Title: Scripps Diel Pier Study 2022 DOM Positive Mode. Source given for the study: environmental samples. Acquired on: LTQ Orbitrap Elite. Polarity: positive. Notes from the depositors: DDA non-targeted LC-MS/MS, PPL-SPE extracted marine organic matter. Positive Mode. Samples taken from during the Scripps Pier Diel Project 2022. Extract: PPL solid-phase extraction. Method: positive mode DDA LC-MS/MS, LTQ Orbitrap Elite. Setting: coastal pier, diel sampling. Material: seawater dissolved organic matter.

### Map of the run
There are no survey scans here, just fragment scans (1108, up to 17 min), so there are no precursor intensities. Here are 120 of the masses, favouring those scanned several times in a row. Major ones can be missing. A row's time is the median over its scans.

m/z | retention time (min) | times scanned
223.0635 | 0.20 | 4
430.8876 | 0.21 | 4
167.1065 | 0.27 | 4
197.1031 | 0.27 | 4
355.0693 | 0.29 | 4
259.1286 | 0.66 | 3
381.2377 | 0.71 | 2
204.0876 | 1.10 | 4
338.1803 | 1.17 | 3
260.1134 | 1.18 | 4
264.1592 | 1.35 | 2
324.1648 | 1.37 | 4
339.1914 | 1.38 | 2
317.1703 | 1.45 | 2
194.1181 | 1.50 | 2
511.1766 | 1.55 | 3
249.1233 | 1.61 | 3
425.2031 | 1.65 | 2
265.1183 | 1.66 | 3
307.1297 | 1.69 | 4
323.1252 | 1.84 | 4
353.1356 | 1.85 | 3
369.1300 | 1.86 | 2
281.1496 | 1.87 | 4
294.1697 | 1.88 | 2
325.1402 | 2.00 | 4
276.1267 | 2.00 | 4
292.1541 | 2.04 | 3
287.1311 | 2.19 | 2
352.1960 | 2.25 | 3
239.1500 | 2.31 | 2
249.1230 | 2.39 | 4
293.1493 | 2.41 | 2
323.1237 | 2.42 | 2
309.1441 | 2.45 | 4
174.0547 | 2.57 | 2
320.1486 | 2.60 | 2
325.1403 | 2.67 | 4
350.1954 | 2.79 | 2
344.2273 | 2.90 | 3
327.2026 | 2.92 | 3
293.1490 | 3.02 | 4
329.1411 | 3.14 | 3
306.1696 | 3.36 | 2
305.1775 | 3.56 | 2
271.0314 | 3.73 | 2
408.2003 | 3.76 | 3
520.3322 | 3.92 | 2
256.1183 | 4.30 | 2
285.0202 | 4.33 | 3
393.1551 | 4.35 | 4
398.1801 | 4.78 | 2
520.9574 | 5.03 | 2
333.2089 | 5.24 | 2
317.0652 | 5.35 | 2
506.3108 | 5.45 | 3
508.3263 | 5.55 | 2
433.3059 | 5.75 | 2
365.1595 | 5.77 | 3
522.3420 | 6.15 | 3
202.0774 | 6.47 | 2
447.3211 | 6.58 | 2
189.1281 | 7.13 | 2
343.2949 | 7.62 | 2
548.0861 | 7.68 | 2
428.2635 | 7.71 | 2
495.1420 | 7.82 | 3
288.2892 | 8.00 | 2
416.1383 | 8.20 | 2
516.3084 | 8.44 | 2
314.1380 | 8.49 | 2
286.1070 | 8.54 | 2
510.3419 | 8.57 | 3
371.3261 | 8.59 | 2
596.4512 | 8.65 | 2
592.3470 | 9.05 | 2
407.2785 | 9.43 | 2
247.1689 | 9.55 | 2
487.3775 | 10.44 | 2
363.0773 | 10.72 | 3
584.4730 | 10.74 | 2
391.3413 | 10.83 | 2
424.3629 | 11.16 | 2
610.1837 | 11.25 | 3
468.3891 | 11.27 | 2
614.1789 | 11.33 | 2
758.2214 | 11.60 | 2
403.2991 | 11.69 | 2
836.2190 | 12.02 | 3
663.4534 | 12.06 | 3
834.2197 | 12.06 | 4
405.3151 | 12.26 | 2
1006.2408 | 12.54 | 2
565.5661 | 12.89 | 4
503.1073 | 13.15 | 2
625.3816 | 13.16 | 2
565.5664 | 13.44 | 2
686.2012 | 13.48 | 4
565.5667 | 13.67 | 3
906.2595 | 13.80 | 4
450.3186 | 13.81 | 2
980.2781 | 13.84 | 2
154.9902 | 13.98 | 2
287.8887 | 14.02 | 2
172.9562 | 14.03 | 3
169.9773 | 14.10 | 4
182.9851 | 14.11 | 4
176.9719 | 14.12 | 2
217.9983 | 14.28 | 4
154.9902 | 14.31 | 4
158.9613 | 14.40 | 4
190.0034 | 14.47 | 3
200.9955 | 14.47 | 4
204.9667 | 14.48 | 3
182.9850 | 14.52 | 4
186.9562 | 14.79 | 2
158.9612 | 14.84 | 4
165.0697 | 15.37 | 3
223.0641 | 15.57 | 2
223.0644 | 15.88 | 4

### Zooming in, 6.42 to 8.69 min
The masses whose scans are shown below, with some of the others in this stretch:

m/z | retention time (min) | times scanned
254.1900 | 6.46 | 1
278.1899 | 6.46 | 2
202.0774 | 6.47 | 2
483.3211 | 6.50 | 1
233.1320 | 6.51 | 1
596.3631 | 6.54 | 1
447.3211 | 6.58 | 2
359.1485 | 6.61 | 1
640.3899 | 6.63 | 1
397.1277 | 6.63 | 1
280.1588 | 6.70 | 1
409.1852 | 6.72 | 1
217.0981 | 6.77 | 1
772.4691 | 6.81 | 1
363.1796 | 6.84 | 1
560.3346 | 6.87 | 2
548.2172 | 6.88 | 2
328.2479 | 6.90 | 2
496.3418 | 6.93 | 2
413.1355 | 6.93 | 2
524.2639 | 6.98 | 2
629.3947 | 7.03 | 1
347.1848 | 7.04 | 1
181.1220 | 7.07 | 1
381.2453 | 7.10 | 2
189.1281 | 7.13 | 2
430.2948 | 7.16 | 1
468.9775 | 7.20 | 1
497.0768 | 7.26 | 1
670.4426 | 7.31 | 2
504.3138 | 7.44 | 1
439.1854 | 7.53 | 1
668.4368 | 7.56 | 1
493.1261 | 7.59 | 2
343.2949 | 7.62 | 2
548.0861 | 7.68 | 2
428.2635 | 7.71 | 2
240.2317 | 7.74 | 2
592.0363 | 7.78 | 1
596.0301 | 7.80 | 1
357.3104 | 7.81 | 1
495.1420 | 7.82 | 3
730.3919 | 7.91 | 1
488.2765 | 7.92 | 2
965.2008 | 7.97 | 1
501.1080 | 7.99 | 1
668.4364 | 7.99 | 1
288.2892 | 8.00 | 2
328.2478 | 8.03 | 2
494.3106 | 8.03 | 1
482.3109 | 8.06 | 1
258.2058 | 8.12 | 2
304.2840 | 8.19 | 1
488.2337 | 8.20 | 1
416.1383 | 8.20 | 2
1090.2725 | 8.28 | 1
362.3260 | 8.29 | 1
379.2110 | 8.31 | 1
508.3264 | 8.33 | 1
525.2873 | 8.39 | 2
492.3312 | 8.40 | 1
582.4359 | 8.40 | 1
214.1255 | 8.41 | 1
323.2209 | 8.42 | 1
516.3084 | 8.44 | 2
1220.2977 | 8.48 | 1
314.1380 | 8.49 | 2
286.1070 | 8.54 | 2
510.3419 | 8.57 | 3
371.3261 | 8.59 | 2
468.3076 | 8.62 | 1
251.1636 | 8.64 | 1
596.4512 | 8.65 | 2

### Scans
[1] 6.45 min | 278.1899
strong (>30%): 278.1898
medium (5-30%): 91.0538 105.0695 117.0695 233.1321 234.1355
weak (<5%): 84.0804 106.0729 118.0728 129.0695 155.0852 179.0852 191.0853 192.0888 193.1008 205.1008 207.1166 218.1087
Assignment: C20H23N, seen as [M+H]+. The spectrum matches Amitriptyline, CN(C)CCC=C1c2ccccc2CCc2ccccc21 (MSI level 2). Class: Benzenoids > Dibenzocycloheptenes.
Annotated peaks: m/z 278.1898 C20H24N+ (precursor); m/z 233.1321 C18H17+ loss of C2H7N; m/z 207.1166 C16H15+ loss of C4H9N; m/z 205.1008 C16H13+ loss of C4H11N; m/z 193.1008 C15H13+ loss of C5H11N; m/z 191.0853 C15H11+ loss of C5H13N; m/z 179.0852 C14H11+ loss of C6H13N; m/z 155.0852 C12H11+; m/z 129.0695 C10H9+; m/z 117.0695 C9H9+; m/z 105.0695 C8H9+; m/z 91.0538 C7H7+ benzyl/tropylium; m/z 84.0804 C5H10N+

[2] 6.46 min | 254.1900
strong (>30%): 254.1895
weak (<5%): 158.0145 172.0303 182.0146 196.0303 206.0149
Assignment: Likely calcium adduct ion: CaC12H28N3+.

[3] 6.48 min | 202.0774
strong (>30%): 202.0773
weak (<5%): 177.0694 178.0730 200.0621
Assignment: Likely calcium adduct ion: CaC10H14N2+.

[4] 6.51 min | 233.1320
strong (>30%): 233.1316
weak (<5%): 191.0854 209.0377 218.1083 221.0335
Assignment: Ion formula probably C18H17+.
Annotated peaks: m/z 233.1316 C18H17+ (precursor); m/z 218.1083 C17H14+•; m/z 191.0854 C15H11+ loss of C3H6

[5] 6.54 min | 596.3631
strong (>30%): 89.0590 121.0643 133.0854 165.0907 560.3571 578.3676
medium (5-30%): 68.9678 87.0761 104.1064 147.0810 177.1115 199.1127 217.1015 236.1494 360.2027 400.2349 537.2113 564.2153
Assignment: The ion is C28H54NO12+. This scan alone may not settle the call.

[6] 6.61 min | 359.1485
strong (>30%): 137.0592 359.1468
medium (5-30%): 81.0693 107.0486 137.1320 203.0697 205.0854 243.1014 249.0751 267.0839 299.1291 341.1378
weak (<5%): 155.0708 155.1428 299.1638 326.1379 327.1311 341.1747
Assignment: The ion is C20H23O6+.
Annotated peaks: m/z 359.1468 C20H23O6+ (precursor); m/z 341.1378 C20H21O5+ loss of H2O; m/z 249.0751 C13H13O5+; m/z 243.1014 C15H15O3+; m/z 205.0854 C12H13O3+; m/z 203.0697 C12H11O3+; m/z 137.1320 C10H17+; m/z 137.0592 C8H9O2+; m/z 107.0486 C7H7O+; m/z 81.0693 C6H9+

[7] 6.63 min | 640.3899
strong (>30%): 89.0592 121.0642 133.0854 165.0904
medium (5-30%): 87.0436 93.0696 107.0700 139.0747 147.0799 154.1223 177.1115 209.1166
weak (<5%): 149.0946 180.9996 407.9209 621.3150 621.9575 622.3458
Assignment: Likely OCCOCCOCCOCCOCCOCCOCCOCCOCCOCCOCCOCCOc1ccccc1 (C30H54O13, [M+NH4]+). Likely class: Phenol ethers.
Chance of each structure for C30H54O13 [M+NH4]+: OCCOCCOCCOCCOCCOCCOCCOCCOCCOCCOCCOCCOc1ccccc1 (0.73); not listed (0.27)
Annotated peaks: m/z 209.1166 C12H17O3+; m/z 177.1115 C8H17O4+; m/z 165.0904 C10H13O2+; m/z 154.1223 C9H16NO+; m/z 149.0946 C10H13O+; m/z 147.0799 C10H11O+; m/z 139.0747 C8H11O2+; m/z 133.0854 C6H13O3+; m/z 121.0642 C8H9O+; m/z 107.0700 C4H11O3+; m/z 93.0696 C7H9+; m/z 89.0592 C4H9O2+; m/z 87.0436 C4H7O2+

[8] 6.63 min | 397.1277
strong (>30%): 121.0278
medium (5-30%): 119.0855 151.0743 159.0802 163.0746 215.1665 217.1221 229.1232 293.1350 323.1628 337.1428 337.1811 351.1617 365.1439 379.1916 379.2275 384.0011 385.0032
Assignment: Ion formula probably C22H21O7+.

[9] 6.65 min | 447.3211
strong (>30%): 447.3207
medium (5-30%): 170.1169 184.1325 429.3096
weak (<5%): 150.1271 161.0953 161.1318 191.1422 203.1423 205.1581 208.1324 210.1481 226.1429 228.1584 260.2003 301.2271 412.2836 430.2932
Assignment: The ion is C26H43N2O4+.
Chance of each structure for C26H42N2O4 [M+H]+: CC(C=CC1CC2(CO2)CC(CN)O1)=CCC1OC(C)C(NC(=O)C=CC(C)C)CC1C (0.23); CC1=NC2CCCCCCCC(=O)OC3CCC(CCCCCC(=O)OC1CC2)N=C3C (in silico) (0.03); not listed (0.74)
Annotated peaks: m/z 447.3207 C26H43N2O4+ (precursor); m/z 430.2932 C26H40NO4+ loss of NH3; m/z 429.3096 C26H41N2O3+ loss of H2O; m/z 260.2003 C17H26NO+; m/z 228.1584 C12H22NO3+; m/z 226.1429 C12H20NO3+; m/z 210.1481 C12H20NO2+; m/z 208.1324 C12H18NO2+; m/z 203.1423 C14H19O+; m/z 184.1325 C10H18NO2+; m/z 170.1169 C9H16NO2+; m/z 161.1318 C12H17+

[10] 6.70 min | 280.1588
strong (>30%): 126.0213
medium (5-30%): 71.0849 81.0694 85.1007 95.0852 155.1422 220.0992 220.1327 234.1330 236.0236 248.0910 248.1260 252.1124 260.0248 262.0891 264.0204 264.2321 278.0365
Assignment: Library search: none. No confident formula. By mass alone: 155.1422 C10H19O+, 95.0852 C7H11+, 85.1007 C6H13+, 81.0694 C6H9+, 71.0849 C5H11+.

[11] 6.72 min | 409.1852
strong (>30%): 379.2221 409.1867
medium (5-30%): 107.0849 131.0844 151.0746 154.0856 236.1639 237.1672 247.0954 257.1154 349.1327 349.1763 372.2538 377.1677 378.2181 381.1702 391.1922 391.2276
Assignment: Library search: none. No confident formula. By mass alone: 154.0856 C8H12NO2+, 107.0849 C8H11+.

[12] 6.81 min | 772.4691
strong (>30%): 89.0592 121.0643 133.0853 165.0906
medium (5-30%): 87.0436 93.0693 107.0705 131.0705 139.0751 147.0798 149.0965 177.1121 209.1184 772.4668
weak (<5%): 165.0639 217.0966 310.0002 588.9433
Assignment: Likely OCCOCCOCCOCCOCCOCCOCCOCCOCCOCCOCCOCCOCCOCCOCCOc1ccccc1 (C36H66O16, [M+NH4]+). Likely class: Phenol ethers.
Chance of each structure for C36H66O16 [M+NH4]+: OCCOCCOCCOCCOCCOCCOCCOCCOCCOCCOCCOCCOCCOCCOCCOc1ccccc1 (0.71); not listed (0.29)
Annotated peaks: m/z 772.4668 C36H70NO16+ (precursor); m/z 177.1121 C8H17O4+; m/z 165.0906 C10H13O2+; m/z 149.0965 C10H13O+; m/z 147.0798 C10H11O+; m/z 139.0751 C8H11O2+; m/z 133.0853 C6H13O3+; m/z 131.0705 C6H11O3+; m/z 121.0643 C8H9O+; m/z 107.0705 C4H11O3+; m/z 93.0693 C7H9+; m/z 89.0592 C4H9O2+; m/z 87.0436 C4H7O2+

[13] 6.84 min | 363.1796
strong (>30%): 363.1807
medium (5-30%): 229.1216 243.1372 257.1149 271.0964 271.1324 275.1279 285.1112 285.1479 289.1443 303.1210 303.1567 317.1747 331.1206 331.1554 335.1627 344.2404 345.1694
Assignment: C20H27O6+; most likely C20H26O6 as [M+H]+. No structure assigned.

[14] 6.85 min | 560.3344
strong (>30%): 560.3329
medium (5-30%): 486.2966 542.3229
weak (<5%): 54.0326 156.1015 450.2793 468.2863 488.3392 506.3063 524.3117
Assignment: C28H51NO8P+ fits the precursor's mass; [M+H]+ of C28H50NO8P. Structure not assigned.
Annotated peaks: m/z 560.3329 C28H51NO8P+ (precursor); m/z 542.3229 C28H49NO7P+ loss of H2O; m/z 524.3117 C28H47NO6P+ loss of 2 H2O; m/z 486.2966 C25H45NO6P+ loss of C3H6O2; m/z 468.2863 C25H43NO5P+ loss of C3H8O3; m/z 156.1015 C8H14NO2+

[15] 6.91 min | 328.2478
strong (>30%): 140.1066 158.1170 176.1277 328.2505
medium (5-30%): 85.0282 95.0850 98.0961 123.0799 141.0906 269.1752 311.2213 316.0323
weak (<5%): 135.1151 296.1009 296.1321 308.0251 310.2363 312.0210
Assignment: [M+H]+ of C18H33NO4; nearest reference CC(C)CC1NC(=O)CCCCCCCC(C)OC(=O)CC1O, or a close isomer.
Annotated peaks: m/z 328.2505 C18H34NO4+ (precursor); m/z 310.2363 C18H32NO3+ loss of H2O; m/z 176.1277 C8H18NO3+; m/z 158.1170 C8H16NO2+; m/z 140.1066 C8H14NO+; m/z 123.0799 C8H11O+

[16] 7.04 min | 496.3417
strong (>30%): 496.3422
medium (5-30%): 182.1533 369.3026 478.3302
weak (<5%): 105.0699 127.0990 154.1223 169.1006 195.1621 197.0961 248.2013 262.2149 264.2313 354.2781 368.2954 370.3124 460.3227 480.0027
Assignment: The ion is C31H46NO4+.
Annotated peaks: m/z 496.3422 C31H46NO4+ (precursor); m/z 478.3302 C31H44NO3+ loss of H2O; m/z 354.2781 C24H36NO+; m/z 264.2313 C17H30NO+; m/z 262.2149 C17H28NO+; m/z 197.0961 C14H13O+; m/z 182.1533 C11H20NO+; m/z 169.1006 C13H13+; m/z 154.1223 C9H16NO+; m/z 105.0699 C8H9+

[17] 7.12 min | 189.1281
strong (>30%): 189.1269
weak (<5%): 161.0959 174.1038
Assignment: The ion is C13H17O+.
Annotated peaks: m/z 189.1269 C13H17O+ (precursor); m/z 174.1038 C12H14O+•; m/z 161.0959 C11H13O+ loss of C2H4

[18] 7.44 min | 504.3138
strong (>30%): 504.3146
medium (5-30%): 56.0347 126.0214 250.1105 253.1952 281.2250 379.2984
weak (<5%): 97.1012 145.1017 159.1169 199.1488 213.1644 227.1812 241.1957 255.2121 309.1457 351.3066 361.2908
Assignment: Ion formula probably C29H46NO4S+. Another ion of the same compound would help confirm this.
Annotated peaks: m/z 504.3146 C29H46NO4S+ (precursor); m/z 379.2984 C27H39O+; m/z 361.2908 C24H41S+; m/z 351.3066 C23H43S+; m/z 281.2250 C21H29+; m/z 250.1105 C10H20NO4S+; m/z 227.1812 C14H27S+; m/z 159.1169 C12H15+; m/z 126.0214 C2H8NO3S+; m/z 97.1012 C7H13+

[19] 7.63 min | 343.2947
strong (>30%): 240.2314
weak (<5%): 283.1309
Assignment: The ion is C19H39N2O3+. Likely class: Carboxylic acids and derivatives.
Annotated peaks: m/z 240.2314 C15H30NO+

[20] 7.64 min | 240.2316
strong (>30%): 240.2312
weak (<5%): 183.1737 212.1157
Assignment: The ion is C15H30NO+. Possibly formed in the source.
Annotated peaks: m/z 240.2312 C15H30NO+ (precursor); m/z 183.1737 C12H23O+ loss of C3H7N

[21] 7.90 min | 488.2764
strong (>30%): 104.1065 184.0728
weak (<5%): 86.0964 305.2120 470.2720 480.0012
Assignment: Level 3: LPC 16:4 | C24H42NO7P | [M+H]+.
Annotated peaks: m/z 184.0728 C5H15NO4P+; m/z 104.1065 C5H14NO+

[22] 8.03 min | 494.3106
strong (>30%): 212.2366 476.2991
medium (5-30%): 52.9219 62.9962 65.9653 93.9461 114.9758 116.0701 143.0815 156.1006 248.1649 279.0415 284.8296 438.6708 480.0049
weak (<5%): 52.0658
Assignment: Ion formula probably C27H44NO7+.
Chance of each structure for C27H43NO7 [M+H]+: Zygadenine, CC1CCC2N(C1)CC1C(C(O)C(O)C3(O)C1CC14OC5(O)C(O)CCC1(C)C5CCC34)C2(C)O (0.14); not listed (0.86)
Annotated peaks: m/z 476.2991 C27H42NO6+ loss of H2O; m/z 212.2366 C14H30N+; m/z 156.1006 C8H14NO2+; m/z 116.0701 C5H10NO2+

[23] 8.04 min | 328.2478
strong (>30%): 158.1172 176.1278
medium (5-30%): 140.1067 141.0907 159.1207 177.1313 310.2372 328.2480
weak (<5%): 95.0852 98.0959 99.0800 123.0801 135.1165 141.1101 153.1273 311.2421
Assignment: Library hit: CC(C)CC1NC(=O)CCCCCCCC(C)OC(=O)CC1O; C18H33NO4; [M+H]+.
Annotated peaks: m/z 328.2480 C18H34NO4+ (precursor); m/z 310.2372 C18H32NO3+ loss of H2O; m/z 176.1278 C8H18NO3+; m/z 158.1172 C8H16NO2+; m/z 140.1067 C8H14NO+; m/z 135.1165 C10H15+; m/z 123.0801 C8H11O+

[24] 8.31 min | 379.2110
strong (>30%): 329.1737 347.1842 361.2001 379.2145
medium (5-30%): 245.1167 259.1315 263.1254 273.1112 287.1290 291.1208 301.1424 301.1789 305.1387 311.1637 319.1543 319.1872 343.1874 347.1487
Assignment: C21H31O6+; most likely C21H30O6 as [M+H]+. No structure assigned.
Annotated peaks: m/z 379.2145 C21H31O6+ (precursor); m/z 361.2001 C21H29O5+ loss of H2O; m/z 347.1842 C20H27O5+ loss of CH4O; m/z 329.1737 C20H25O4+; m/z 311.1637 C20H23O3+; m/z 301.1789 C19H25O3+ loss of C2H6O3; m/z 301.1424 C18H21O4+; m/z 291.1208 C16H19O5+ loss of C5H12O; m/z 259.1315 C16H19O3+; m/z 245.1167 C15H17O3+

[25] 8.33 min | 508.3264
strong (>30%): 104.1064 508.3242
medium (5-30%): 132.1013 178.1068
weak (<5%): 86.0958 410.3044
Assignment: The ion is C28H46NO7+.
Annotated peaks: m/z 508.3242 C28H46NO7+ (precursor); m/z 178.1068 C7H16NO4+; m/z 132.1013 C6H14NO2+; m/z 104.1064 C5H14NO+

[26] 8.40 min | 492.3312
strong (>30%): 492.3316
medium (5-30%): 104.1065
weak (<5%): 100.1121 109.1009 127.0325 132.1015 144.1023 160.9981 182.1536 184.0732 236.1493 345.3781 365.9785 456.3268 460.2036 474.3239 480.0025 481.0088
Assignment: lyso-DGTS or lyso-DGTA betaine lipid; LDGTS 18:5; C28H45NO6; [M+H]+.
Annotated peaks: m/z 492.3316 C28H46NO6+ (precursor); m/z 182.1536 C11H20NO+; m/z 144.1023 C7H14NO2+; m/z 132.1015 C6H14NO2+; m/z 109.1009 C8H13+; m/z 100.1121 C6H14N+

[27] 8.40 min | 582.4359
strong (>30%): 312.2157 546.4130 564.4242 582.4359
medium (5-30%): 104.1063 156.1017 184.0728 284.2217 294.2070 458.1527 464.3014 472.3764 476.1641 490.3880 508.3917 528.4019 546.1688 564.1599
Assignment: Formula only (level 4): C33H59NO7, [M+H]+.
Annotated peaks: m/z 582.4359 C33H60NO7+ (precursor); m/z 564.4242 C33H58NO6+ loss of H2O; m/z 546.4130 C33H56NO5+ loss of 2 H2O; m/z 528.4019 C33H54NO4+ loss of 3 H2O; m/z 490.3880 C30H52NO4+ loss of C3H8O3; m/z 472.3764 C30H50NO3+; m/z 312.2157 C17H30NO4+; m/z 284.2217 C16H30NO3+; m/z 156.1017 C8H14NO2+; m/z 104.1063 C5H14NO+

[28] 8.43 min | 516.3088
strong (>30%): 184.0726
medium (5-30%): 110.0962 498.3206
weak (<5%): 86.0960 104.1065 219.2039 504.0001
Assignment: [M+H]+ of LPC 18:4, C26H46NO7P (rule-based lipid annotation).
Annotated peaks: m/z 184.0726 C5H15NO4P+; m/z 110.0962 C7H12N+; m/z 104.1065 C5H14NO+

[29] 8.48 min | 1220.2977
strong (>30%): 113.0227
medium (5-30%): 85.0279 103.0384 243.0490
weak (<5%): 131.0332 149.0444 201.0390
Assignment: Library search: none. No confident formula. By mass alone: 113.0227 C5H5O3+, 103.0384 C4H7O3+, 85.0279 C4H5O2+.

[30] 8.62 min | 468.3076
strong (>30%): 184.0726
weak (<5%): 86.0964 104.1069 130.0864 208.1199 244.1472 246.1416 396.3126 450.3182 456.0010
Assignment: Lipid: LPC 14:0 (C22H46NO7P, [M+H]+).
Annotated peaks: m/z 184.0726 C5H15NO4P+; m/z 104.1069 C5H14NO+

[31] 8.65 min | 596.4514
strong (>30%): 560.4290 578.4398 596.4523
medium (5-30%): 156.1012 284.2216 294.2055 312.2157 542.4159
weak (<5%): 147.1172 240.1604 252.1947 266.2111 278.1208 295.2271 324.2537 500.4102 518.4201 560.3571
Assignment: The ion is C34H62NO7+.
Annotated peaks: m/z 596.4523 C34H62NO7+ (precursor); m/z 578.4398 C34H60NO6+ loss of H2O; m/z 560.4290 C34H58NO5+ loss of 2 H2O; m/z 312.2157 C17H30NO4+; m/z 294.2055 C17H28NO3+; m/z 284.2216 C16H30NO3+; m/z 266.2111 C16H28NO2+; m/z 156.1012 C8H14NO2+

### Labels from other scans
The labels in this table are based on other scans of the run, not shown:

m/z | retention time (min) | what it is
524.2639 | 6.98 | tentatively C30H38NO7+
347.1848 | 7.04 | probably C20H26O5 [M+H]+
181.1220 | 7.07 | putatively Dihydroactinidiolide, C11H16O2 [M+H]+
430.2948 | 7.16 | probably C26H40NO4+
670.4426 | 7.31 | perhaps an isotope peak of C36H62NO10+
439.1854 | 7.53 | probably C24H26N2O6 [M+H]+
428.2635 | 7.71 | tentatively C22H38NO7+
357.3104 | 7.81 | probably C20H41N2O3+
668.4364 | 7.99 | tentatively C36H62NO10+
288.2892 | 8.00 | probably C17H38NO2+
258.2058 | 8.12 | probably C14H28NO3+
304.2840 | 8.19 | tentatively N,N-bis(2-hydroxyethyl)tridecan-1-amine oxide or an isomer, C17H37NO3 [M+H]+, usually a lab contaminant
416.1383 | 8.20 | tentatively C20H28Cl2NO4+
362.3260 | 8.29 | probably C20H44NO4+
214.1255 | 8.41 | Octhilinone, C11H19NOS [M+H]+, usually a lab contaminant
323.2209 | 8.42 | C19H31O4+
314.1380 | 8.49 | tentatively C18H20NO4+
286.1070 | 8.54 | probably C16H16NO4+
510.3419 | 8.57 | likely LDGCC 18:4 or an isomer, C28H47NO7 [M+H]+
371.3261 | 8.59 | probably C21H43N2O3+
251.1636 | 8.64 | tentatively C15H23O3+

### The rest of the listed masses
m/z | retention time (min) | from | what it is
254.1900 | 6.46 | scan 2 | probably a calcium adduct ion
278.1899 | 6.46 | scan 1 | putatively Amitriptyline, C20H23N [M+H]+
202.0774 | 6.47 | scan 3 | probably a calcium adduct ion
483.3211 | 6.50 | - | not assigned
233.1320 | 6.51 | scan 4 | tentatively C18H17+
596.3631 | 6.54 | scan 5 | probably C28H54NO12+
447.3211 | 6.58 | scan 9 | C26H43N2O4+
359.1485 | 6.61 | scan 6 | C20H23O6+
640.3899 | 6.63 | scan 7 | likely OCCOCCOCCOCCOCCOCCOCCOCCOCCOCCOCCOCCOc1ccccc1, C30H54O13 [M+NH4]+, usually a lab contaminant
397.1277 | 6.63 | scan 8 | tentatively C22H21O7+
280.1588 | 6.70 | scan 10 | not assigned
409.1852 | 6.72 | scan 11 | not assigned
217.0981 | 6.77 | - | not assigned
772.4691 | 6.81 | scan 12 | likely OCCOCCOCCOCCOCCOCCOCCOCCOCCOCCOCCOCCOCCOCCOCCOc1ccccc1, C36H66O16 [M+NH4]+, usually a lab contaminant
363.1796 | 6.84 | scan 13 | probably C20H26O6 [M+H]+
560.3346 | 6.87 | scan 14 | probably C28H50NO8P [M+H]+
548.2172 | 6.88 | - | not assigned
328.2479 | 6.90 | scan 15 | tentatively CC(C)CC1NC(=O)CCCCCCCC(C)OC(=O)CC1O or an isomer, C18H33NO4 [M+H]+
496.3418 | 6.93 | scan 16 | C31H46NO4+
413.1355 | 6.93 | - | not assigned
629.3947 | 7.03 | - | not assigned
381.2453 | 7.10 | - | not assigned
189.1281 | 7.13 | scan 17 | C13H17O+
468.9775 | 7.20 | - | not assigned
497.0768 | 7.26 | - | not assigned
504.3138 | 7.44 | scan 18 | tentatively C29H46NO4S+
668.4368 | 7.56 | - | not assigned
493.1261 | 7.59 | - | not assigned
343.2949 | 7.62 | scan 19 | C19H39N2O3+
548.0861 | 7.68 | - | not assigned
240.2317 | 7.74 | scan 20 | probably C15H30NO+
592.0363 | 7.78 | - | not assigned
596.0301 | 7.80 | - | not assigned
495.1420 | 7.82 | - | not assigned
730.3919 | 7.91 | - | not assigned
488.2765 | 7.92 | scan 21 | LPC 16:4, C24H42NO7P [M+H]+
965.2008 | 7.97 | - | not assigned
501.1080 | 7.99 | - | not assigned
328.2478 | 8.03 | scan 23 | putatively CC(C)CC1NC(=O)CCCCCCCC(C)OC(=O)CC1O, C18H33NO4 [M+H]+
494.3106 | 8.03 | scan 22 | tentatively C27H44NO7+
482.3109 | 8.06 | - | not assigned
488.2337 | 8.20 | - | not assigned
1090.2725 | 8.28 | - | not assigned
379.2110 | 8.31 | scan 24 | probably C21H30O6 [M+H]+
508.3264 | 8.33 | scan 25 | C28H46NO7+
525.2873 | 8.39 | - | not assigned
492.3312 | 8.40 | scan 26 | LDGTS 18:5, C28H45NO6 [M+H]+
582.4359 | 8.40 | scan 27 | probably C33H59NO7 [M+H]+
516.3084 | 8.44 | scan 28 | LPC 18:4, C26H46NO7P [M+H]+
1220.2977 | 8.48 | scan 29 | not assigned
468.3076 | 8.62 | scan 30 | LPC 14:0, C22H46NO7P [M+H]+
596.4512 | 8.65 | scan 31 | C34H62NO7+